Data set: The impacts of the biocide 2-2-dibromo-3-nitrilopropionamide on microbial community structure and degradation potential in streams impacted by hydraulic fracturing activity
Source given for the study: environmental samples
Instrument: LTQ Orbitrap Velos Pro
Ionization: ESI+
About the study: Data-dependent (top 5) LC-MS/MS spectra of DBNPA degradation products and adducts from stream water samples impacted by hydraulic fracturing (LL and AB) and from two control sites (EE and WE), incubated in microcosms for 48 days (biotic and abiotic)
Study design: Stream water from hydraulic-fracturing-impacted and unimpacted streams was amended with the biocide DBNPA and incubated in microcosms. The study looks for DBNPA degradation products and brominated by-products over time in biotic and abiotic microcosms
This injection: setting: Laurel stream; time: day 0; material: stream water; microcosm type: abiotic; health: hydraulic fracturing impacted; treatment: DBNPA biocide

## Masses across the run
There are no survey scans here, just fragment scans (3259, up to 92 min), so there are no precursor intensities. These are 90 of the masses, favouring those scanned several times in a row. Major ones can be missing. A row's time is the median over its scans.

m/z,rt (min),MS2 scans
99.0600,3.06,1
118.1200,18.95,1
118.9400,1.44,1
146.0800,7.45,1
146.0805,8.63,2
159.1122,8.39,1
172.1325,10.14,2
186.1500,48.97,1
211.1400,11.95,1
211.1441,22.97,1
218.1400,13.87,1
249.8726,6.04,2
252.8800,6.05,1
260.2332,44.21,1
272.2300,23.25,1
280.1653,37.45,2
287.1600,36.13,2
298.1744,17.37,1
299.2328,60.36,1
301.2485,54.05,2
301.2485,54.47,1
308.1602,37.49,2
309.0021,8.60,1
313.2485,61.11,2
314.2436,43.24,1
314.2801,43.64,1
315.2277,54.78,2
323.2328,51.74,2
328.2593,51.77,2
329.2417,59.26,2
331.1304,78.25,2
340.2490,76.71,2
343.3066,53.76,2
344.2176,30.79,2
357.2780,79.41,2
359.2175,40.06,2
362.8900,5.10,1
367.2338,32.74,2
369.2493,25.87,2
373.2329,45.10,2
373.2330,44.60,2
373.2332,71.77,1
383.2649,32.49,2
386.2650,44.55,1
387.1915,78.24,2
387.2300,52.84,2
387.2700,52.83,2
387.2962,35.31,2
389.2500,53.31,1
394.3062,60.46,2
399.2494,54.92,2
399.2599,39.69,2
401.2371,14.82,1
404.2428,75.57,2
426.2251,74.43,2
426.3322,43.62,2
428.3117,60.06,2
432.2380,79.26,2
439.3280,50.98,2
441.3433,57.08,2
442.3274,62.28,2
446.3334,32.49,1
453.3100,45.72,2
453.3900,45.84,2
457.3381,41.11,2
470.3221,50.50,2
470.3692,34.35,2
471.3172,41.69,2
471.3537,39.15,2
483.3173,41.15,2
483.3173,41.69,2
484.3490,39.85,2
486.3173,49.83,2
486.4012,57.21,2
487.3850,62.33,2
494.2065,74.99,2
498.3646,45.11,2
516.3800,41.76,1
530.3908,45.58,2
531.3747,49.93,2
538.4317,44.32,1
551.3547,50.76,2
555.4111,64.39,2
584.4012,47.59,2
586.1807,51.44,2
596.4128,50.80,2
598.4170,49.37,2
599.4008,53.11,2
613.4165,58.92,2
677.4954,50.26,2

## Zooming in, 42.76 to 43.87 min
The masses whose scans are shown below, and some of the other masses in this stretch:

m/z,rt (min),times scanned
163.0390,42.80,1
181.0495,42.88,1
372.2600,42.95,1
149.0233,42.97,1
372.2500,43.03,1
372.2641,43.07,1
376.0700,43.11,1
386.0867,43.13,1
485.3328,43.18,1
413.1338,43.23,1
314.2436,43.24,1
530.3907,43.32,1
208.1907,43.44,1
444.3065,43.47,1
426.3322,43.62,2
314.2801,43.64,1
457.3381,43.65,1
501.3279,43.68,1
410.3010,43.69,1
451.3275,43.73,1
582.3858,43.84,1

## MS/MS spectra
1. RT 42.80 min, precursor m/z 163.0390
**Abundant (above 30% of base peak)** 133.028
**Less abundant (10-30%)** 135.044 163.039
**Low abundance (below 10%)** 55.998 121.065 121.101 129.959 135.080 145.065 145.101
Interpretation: Losses from the precursor: CO to 135.044, CH2O to 133.028. Likely formula C9H6O3 ([M+H]+, ion C9H7O3+). (p = 0.75).
Ranked candidates for C9H6O3 [M+H]+:
4-Methylphthalic anhydride, Cc1ccc2c(c1)C(=O)OC2=O, p=0.07
1a,7b-dihydrooxireno[2,3-c]isochromen-3-one, O=C1OC2OC2c2ccccc21, p=0.05
not listed, p=0.88

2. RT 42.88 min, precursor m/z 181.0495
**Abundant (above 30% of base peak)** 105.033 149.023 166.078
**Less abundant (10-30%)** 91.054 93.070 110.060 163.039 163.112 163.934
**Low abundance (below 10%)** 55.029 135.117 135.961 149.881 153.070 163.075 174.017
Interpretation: Composition C9H9O4+; not identified further. This ion alone may not settle the call. (p = 0.91)

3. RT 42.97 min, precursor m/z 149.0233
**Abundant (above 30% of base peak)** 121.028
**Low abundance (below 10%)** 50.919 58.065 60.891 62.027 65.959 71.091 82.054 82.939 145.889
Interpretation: Losses from the precursor: CO to 121.028. Best ion formula, uncertain: C8H5O3+. (p = 0.87)

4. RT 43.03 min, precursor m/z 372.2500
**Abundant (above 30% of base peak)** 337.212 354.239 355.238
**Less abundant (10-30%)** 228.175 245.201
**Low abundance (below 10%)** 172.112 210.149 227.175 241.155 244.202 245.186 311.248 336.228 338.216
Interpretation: Losses from the precursor: H2O to 354.239, H2O + NH3 to 337.212. Likely formula C18H33N3O5 ([M+H]+, ion C18H34N3O5+). (p = 0.90)

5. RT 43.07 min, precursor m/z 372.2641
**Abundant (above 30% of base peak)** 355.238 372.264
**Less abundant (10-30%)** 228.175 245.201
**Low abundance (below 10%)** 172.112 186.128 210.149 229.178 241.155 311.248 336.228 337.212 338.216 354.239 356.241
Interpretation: Likely formula C22H33N3O2 ([M+H]+, ion C22H34N3O2+). (p = 0.85)

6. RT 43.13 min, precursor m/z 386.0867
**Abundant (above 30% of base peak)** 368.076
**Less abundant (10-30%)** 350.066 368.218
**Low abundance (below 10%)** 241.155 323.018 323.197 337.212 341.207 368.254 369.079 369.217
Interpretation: Losses from the precursor: H2O to 368.076, 2 H2O to 350.066. Best ion formula, uncertain: C19H16NO8+. (p = 0.58)

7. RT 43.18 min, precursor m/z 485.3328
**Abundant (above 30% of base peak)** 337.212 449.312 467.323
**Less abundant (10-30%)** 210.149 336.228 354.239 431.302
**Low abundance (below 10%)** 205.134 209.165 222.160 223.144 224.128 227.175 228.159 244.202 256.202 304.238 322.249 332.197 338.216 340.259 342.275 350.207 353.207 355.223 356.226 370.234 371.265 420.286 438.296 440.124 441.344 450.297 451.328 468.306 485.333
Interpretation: Likely formula C24H44N4O6 ([M+H]+, ion C24H45N4O6+). (p = 0.94)

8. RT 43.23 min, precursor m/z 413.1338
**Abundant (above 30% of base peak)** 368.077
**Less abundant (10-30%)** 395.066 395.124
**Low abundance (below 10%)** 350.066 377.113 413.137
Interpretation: Losses from the precursor: H2O to 395.124, C2H7N to 368.077. Formula candidates: C21H21N2O7+ 0.64. If right, neutral C21H20N2O7, [M+H]+. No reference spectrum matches.

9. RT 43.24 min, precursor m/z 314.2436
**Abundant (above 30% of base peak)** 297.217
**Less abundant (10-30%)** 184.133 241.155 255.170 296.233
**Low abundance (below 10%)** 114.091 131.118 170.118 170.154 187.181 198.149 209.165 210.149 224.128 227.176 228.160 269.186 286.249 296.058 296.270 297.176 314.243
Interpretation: Composition C16H32N3O3+; not identified further. (p = 0.99)

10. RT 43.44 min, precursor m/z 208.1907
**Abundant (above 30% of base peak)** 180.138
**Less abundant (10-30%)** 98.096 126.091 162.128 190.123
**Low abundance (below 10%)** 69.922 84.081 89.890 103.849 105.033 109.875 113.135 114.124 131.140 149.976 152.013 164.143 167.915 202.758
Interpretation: No formula scored well. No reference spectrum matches.

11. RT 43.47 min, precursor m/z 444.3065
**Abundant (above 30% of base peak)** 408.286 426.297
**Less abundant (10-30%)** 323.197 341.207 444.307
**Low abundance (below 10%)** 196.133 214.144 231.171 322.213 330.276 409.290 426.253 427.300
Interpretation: Likely formula C22H41N3O6 ([M+H]+, ion C22H42N3O6+). (p = 0.93)

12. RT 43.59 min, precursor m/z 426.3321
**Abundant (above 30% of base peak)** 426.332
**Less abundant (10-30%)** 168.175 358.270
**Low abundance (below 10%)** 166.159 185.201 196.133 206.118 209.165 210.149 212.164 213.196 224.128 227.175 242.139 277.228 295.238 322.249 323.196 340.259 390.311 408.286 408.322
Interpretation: Losses from the precursor: C5H8 to 358.270. By mass alone: 168.175 C11H22N+. Formula candidates: C23H44N3O4+ 0.87. If right, neutral C23H43N3O4, [M+H]+. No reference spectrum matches.

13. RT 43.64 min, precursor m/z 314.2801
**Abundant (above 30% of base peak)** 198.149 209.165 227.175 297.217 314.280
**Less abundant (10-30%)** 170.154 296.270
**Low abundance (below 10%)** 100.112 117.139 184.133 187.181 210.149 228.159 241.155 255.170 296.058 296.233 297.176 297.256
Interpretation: Losses from the precursor: H2O to 296.270. Likely formula C17H35N3O2 ([M+H]+, ion C17H36N3O2+). (p = 0.86).
Ranked candidates for C17H35N3O2 [M+H]+:
CCCCCNC(=O)CCCCC(=O)NCCCCCCN (in silico), p=0.19
not listed, p=0.81

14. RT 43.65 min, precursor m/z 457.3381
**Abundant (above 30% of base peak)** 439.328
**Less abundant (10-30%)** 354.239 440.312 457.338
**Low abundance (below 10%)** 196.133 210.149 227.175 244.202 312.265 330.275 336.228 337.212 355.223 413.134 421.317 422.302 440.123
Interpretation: Losses from the precursor: NH3 to 440.312, H2O to 439.328. Likely formula C23H44N4O5 ([M+H]+, ion C23H45N4O5+). (p = 0.88)

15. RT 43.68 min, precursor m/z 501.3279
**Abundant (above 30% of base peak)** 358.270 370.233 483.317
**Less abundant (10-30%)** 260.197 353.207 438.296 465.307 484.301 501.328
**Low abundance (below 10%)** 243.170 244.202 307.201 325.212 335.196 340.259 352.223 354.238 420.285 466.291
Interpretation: Losses from the precursor: NH3 to 484.301, H2O to 483.317, 2 H2O to 465.307. Best ion formula, uncertain: C24H45N4O7+. (p = 0.67)

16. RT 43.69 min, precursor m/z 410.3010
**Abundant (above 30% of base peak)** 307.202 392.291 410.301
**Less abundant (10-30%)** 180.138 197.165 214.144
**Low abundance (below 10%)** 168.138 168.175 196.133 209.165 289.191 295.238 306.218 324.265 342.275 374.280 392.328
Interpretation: Likely formula C22H39N3O4 ([M+H]+, ion C22H40N3O4+). (p = 0.74)

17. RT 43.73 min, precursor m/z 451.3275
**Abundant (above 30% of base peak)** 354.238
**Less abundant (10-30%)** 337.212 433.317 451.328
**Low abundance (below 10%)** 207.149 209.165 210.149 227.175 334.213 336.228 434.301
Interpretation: Best ion formula, uncertain: C24H43N4O4+. (p = 0.61).
Ranked candidates for C24H42N4O4 [M+H]+:
O=C1CCCCC(=O)NCCCCCCNC(=O)CCCCC(=O)NCCCCC=CN1 (in silico), p=0.12
not listed, p=0.88

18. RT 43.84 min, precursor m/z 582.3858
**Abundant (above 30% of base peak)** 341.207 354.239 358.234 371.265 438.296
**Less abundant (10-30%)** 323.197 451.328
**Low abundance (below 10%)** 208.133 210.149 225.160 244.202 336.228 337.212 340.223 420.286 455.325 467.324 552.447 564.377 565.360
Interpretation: No formula scored well. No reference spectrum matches.

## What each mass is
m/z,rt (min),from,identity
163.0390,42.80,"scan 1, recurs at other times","probably C9H6O3 [M+H]+ (perhaps background, or a peak's tail)"
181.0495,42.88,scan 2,probably C9H9O4+
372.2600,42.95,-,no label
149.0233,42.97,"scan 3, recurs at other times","tentatively C8H5O3+ (perhaps background, or a peak's tail)"
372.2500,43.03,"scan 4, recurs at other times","probably C18H33N3O5 [M+H]+ (perhaps background, or a peak's tail)"
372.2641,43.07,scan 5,probably C22H33N3O2 [M+H]+
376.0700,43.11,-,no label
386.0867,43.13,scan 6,tentatively C19H16NO8+
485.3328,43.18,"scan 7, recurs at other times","probably C24H44N4O6 [M+H]+ (perhaps background, or a peak's tail)"
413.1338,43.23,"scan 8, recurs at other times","no label (perhaps background, or a peak's tail)"
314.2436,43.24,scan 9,C16H32N3O3+
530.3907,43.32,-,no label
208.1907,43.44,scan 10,no label
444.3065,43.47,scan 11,probably C22H41N3O6 [M+H]+
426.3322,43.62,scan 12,no label
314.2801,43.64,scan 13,probably C17H35N3O2 [M+H]+
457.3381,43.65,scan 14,probably C23H44N4O5 [M+H]+
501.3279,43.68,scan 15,tentatively C24H45N4O7+
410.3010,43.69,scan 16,probably C22H39N3O4 [M+H]+
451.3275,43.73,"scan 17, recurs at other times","tentatively C24H43N4O4+ (perhaps background, or a peak's tail)"
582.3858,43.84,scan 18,no label